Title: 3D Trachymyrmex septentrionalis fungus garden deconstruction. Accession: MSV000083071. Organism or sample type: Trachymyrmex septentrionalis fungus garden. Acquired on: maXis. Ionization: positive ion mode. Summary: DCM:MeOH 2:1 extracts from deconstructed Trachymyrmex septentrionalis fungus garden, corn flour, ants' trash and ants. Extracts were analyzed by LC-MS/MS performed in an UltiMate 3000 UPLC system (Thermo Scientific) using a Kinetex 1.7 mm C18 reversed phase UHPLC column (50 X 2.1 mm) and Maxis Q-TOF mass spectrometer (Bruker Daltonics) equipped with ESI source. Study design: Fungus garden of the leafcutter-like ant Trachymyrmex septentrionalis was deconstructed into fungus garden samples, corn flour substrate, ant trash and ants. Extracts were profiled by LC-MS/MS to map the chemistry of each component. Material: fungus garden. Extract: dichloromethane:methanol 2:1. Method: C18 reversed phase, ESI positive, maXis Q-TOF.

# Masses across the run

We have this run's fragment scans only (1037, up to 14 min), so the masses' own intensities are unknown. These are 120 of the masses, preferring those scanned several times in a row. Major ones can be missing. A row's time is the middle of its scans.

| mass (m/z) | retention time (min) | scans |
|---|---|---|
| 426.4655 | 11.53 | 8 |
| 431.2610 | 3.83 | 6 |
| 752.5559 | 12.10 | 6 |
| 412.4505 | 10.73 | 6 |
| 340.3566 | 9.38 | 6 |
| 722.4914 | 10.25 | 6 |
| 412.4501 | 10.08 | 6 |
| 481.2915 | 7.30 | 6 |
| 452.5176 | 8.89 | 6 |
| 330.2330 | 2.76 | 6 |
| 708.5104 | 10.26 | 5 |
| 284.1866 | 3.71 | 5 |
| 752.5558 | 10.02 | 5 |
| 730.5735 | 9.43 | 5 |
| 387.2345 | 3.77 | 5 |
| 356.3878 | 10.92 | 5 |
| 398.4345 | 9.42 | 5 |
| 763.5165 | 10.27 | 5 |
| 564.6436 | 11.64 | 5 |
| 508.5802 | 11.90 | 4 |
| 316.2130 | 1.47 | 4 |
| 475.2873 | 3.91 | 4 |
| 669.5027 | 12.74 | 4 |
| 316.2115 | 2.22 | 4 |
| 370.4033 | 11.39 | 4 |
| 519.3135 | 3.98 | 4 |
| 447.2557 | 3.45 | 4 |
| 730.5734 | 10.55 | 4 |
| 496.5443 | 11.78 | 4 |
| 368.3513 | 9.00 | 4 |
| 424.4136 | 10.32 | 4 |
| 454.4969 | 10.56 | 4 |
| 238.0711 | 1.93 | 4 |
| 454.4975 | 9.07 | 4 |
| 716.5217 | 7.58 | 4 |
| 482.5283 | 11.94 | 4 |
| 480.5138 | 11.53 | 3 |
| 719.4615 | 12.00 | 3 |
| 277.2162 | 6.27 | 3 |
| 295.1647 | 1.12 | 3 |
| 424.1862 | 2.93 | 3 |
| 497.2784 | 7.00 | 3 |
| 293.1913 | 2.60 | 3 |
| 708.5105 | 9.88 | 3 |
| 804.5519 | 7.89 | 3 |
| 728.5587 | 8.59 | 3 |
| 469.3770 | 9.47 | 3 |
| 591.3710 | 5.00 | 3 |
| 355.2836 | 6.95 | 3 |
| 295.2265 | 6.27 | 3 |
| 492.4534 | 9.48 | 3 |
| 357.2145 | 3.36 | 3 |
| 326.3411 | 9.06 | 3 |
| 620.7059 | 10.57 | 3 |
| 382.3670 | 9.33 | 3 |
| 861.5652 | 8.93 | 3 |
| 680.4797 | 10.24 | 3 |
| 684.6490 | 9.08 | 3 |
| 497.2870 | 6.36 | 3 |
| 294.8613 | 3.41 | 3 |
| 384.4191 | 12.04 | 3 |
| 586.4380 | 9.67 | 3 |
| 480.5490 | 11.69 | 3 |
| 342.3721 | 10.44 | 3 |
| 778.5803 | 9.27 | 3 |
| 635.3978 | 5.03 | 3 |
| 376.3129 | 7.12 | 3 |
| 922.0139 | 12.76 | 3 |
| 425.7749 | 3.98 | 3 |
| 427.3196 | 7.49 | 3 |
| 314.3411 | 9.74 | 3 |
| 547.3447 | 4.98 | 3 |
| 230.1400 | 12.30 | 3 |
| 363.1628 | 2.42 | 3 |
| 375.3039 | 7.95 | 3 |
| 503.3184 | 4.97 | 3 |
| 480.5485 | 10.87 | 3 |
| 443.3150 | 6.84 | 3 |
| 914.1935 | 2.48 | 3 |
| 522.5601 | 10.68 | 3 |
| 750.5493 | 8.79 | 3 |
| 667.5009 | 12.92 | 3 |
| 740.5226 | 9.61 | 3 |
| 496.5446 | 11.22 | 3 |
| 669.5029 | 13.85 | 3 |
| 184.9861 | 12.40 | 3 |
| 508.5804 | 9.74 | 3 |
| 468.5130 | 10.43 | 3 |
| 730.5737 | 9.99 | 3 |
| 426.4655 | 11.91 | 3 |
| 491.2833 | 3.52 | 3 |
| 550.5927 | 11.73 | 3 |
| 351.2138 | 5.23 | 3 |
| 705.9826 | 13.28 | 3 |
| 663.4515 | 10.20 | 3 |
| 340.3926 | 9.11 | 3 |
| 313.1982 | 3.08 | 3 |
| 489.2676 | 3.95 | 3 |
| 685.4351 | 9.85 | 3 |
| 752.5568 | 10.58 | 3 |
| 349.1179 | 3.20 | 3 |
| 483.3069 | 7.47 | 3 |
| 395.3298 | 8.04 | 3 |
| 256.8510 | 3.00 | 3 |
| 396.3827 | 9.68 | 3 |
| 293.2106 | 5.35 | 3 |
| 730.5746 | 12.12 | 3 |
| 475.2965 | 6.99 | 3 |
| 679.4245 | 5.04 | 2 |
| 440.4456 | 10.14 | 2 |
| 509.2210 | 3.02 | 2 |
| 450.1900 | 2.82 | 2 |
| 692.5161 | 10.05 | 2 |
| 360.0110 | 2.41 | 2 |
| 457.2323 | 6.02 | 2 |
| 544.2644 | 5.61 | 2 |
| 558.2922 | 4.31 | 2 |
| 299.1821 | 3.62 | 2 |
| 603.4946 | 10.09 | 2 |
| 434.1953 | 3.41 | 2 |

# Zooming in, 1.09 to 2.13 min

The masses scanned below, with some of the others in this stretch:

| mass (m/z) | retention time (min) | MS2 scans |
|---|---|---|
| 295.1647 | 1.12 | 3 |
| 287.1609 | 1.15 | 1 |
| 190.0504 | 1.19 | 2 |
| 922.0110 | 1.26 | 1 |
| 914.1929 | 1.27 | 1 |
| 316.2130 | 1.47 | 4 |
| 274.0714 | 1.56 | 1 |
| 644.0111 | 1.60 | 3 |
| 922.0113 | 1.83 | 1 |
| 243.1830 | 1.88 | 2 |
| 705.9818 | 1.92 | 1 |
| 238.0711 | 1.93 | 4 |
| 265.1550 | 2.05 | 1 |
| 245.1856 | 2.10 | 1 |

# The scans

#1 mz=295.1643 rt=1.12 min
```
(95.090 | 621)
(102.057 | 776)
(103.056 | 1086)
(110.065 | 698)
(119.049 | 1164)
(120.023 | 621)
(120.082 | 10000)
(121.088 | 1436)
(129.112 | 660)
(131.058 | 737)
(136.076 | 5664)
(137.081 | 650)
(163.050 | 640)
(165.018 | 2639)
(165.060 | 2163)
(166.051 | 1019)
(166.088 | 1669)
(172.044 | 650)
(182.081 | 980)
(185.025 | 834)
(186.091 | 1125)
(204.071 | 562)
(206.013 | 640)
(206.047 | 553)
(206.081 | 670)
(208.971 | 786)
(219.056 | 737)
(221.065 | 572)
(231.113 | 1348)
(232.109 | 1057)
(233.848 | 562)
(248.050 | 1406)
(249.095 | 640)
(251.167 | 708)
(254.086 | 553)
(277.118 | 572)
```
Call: Best ion formula, uncertain: C15H23N2O4+.
Assigned peaks:
  119.049 C8H7O+
  120.082 C8H10N+
  136.076 C8H10NO+
  163.050 C8H7N2O2+
  165.018 C8H5O4+
  166.051 C8H8NO3+
  166.088 C9H12NO2+
  182.081 C9H12NO3+
  186.091 C12H12NO+
  206.081 C11H12NO3+
  231.113 C13H15N2O2+
  232.109 C14H16O3+•

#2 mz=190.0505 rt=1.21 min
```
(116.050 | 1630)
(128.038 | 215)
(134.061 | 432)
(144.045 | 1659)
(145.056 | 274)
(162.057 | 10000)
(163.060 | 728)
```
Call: Mass differences fit CO to 162.057, CH2O2 to 144.045, C2H2O3 to 116.050. Low-mass fragments fit 116.050 C8H6N+. Formula: undetermined. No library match.

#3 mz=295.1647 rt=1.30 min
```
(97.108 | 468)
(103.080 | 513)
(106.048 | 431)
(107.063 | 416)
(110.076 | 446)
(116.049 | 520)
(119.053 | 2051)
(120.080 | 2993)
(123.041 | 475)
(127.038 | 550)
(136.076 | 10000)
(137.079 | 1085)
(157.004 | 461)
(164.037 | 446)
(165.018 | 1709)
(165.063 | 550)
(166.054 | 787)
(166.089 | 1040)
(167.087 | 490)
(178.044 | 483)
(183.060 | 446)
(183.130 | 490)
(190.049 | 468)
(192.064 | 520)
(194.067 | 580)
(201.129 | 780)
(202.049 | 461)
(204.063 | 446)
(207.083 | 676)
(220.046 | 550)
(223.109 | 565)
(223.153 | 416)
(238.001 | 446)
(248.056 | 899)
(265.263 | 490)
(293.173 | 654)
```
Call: Likely H-Tyr-Leu-OH, CC(C)CC(NC(=O)C(N)Cc1ccc(O)cc1)C(=O)O or a close isomer (C15H22N2O4, [M+H]+). Class: Carboxylic acids and derivatives.
Ranked candidates for C15H22N2O4 [M+H]+:
  H-Tyr-Leu-OH, CC(C)CC(NC(=O)C(N)Cc1ccc(O)cc1)C(=O)O (20%)
  other (80%)
Assigned peaks:
  116.049 C8H6N+
  123.041 C2H7N2O4+
  136.076 C8H10NO+
  165.018 C8H5O4+
  167.087 C13H11+
  201.129 C14H17O+
  223.109 C11H15N2O3+

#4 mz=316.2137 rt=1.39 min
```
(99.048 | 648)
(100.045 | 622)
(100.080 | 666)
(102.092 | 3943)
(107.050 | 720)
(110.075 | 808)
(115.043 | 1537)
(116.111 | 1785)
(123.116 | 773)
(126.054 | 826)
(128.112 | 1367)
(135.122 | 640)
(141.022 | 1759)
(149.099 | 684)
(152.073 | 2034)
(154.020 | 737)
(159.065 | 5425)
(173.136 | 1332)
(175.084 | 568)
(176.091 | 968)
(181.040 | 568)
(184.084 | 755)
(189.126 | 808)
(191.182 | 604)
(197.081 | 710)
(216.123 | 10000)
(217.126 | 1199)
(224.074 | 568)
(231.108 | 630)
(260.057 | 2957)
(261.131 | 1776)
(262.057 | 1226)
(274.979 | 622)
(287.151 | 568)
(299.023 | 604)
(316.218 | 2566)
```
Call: Best ion formula, uncertain: C16H30NO5+. This scan alone may not settle the call.
Ranked candidates for C16H29NO5 [M+H]+:
  COC(=O)CCC(=O)OCCN1C(C)(C)CC(O)CC1(C)C (38%)
  other (62%)
Assigned peaks:
  102.092 C5H12NO+
  107.050 C7H7O+
  115.043 C8H5N+•
  123.116 C9H15+
  159.065 C7H11O4+
  176.091 C7H14NO4+
  216.123 C10H18NO4+

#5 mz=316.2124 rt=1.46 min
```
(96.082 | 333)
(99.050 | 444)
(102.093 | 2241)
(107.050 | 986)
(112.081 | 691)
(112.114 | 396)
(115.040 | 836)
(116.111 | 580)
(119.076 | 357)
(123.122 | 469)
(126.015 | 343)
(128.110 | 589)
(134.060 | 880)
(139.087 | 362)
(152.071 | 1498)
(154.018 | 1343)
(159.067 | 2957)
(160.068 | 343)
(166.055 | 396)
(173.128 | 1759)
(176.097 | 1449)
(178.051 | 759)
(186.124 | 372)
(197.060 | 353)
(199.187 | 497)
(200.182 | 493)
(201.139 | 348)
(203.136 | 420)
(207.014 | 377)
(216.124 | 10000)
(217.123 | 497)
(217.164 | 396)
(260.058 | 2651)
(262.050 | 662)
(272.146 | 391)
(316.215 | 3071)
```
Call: Best ion formula, uncertain: C16H30NO5+. This scan alone may not settle the call.

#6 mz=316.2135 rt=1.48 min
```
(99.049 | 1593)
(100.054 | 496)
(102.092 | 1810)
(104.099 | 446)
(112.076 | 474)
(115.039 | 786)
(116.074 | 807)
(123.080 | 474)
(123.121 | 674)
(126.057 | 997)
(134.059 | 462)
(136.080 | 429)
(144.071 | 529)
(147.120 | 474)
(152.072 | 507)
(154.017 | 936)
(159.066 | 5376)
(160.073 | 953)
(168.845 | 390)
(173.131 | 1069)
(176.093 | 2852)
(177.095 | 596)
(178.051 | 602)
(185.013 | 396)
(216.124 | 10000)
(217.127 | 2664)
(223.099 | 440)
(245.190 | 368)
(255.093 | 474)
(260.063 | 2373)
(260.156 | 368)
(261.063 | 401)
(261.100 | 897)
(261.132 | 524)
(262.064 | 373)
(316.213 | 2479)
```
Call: Best ion formula, uncertain: C16H30NO5+.
Ranked candidates for C16H29NO5 [M+H]+:
  COC(=O)CCC(=O)OCCN1C(C)(C)CC(O)CC1(C)C (48%)
  other (52%)
Assigned peaks:
  102.092 C5H12NO+
  112.076 C6H10NO+
  115.039 C5H7O3+
  123.080 C8H11O+
  159.066 C7H11O4+
  176.093 C7H14NO4+
  216.124 C10H18NO4+
  316.213 C16H30NO5+ precursor

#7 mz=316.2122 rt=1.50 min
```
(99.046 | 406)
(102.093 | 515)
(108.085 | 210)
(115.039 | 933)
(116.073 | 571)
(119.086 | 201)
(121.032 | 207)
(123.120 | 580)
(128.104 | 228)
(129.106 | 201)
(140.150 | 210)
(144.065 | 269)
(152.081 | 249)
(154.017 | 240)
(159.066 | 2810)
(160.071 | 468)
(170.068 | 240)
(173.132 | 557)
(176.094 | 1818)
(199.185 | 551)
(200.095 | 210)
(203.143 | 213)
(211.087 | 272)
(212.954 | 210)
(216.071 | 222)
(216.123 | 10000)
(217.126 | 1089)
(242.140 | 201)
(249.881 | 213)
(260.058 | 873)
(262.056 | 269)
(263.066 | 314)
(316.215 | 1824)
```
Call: [M+H]+ of C16H29NO5; best candidate, uncertain: COC(=O)CCC(=O)OCCN1C(C)(C)CC(O)CC1(C)C. This scan alone may not settle the call.
Ranked candidates for C16H29NO5 [M+H]+:
  COC(=O)CCC(=O)OCCN1C(C)(C)CC(O)CC1(C)C (57%)
  other (43%)
Assigned peaks:
  102.093 C5H12NO+
  115.039 C5H7O3+
  159.066 C7H11O4+
  173.132 C13H17+
  216.123 C10H18NO4+
  316.215 C16H30NO5+ precursor

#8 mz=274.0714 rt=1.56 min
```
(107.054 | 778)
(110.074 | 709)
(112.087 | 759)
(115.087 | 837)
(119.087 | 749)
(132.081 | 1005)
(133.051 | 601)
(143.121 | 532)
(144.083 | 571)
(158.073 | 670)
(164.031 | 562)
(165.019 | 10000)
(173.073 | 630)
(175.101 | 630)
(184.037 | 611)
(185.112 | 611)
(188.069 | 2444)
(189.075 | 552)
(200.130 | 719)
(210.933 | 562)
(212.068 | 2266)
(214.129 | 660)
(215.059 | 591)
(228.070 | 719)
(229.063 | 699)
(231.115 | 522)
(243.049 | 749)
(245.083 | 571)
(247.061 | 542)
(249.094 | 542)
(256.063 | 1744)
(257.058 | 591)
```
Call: Best ion formula, uncertain: C14H12NO5+.
Ranked candidates for C14H11NO5 [M+H]+:
  O=C(O)c1cc(N=Cc2cc(O)ccc2O)ccc1O (14%)
  2-(4-amino-2-hydroxybenzoyl)-5-hydroxybenzoic acid, Nc1ccc(C(=O)c2ccc(O)cc2C(=O)O)c(O)c1 (4%)
  other (82%)
Assigned peaks:
  165.019 C8H5O4+
  247.061 C13H11O5+
  256.063 C14H10NO4+

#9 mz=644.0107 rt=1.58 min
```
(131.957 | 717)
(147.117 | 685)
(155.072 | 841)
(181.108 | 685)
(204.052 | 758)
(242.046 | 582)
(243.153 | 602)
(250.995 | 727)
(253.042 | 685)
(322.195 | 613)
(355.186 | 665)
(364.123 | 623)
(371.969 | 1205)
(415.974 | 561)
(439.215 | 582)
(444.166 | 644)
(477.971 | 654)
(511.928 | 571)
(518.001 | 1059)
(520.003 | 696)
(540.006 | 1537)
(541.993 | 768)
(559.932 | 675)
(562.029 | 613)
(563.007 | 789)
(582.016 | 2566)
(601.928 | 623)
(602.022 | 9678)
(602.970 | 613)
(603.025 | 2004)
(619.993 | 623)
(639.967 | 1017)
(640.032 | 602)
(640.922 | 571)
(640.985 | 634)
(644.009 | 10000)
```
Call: Low-mass fragments fit 155.072 C8H11O3+, 147.117 C11H15+. Formula: undetermined. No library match.

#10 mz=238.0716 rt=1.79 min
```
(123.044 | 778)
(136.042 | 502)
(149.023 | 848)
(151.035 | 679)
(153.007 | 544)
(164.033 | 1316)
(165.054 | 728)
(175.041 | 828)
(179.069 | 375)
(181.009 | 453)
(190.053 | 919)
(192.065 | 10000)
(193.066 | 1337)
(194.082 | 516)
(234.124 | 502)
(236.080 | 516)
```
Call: The ion is C11H12NO5+. This scan alone may not settle the call.

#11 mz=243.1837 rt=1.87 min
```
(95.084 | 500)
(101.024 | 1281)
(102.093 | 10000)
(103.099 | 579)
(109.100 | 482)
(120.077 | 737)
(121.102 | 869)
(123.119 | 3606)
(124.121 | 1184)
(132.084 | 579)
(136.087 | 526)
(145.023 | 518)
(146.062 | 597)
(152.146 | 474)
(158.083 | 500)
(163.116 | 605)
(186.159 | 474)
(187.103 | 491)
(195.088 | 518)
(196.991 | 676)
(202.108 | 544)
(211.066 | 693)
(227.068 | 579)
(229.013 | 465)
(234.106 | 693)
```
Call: Low-mass fragments fit 121.102 C9H13+. Formula: undetermined. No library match.

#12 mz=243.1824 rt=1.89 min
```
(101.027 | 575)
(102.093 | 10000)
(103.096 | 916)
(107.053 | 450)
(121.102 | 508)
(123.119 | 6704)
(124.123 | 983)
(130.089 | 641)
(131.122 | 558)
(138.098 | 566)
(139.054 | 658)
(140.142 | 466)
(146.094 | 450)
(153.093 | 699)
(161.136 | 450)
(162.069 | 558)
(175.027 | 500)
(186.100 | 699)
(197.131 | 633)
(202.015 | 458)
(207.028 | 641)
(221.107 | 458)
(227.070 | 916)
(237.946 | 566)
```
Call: Low-mass fragments fit 121.102 C9H13+, 102.093 C5H12NO+. Formula: undetermined. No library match.

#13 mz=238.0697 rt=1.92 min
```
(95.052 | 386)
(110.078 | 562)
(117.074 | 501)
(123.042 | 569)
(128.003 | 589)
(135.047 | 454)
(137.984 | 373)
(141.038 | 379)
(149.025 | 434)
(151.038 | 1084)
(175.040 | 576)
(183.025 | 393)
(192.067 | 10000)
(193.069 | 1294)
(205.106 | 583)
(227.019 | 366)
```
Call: C11H12NO5+; most likely C11H11NO5 as [M+H]+. No structure assigned. This scan alone may not settle the call.
Assigned peaks:
  149.025 C8H5O3+
  151.038 C8H7O3+
  175.040 C10H7O3+
  192.067 C10H10NO3+

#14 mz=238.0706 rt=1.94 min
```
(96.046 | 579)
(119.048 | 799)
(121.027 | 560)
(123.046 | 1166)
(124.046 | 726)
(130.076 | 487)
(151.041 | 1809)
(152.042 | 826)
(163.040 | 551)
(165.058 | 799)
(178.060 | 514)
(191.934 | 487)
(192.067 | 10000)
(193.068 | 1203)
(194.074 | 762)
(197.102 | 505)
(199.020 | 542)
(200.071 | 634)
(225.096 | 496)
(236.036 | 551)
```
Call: C11H12NO5+; most likely C11H11NO5 as [M+H]+. No structure assigned. This scan alone may not settle the call.
Assigned peaks:
  151.041 C8H7O3+
  163.040 C9H7O3+
  192.067 C10H10NO3+

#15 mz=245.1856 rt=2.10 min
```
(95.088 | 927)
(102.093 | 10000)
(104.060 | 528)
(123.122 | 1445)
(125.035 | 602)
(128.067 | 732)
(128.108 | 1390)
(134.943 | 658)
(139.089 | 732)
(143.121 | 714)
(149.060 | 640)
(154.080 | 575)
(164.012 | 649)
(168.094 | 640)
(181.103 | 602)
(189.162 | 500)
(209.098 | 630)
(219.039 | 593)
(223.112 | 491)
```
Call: Low-mass fragments fit 128.108 C7H14NO+. Formula: undetermined. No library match.

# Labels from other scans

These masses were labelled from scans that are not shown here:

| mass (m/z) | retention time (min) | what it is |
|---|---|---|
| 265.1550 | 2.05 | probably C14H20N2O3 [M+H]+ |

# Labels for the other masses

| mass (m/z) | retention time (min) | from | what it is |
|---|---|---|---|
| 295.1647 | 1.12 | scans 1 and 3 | likely H-Tyr-Leu-OH or an isomer, C15H22N2O4 [M+H]+ |
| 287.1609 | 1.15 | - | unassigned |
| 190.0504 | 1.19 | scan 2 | unassigned |
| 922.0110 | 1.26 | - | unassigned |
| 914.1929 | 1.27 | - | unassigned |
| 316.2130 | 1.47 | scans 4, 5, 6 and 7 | tentatively COC(=O)CCC(=O)OCCN1C(C)(C)CC(O)CC1(C)C, C16H29NO5 [M+H]+, usually a lab contaminant |
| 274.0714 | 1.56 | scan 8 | tentatively C14H12NO5+ |
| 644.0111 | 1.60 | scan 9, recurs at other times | unassigned (perhaps background, or a peak's tail) |
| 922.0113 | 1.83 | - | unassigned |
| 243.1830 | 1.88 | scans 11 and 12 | unassigned |
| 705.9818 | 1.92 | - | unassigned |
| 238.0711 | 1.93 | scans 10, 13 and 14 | probably C11H11NO5 [M+H]+ |
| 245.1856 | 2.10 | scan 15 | unassigned |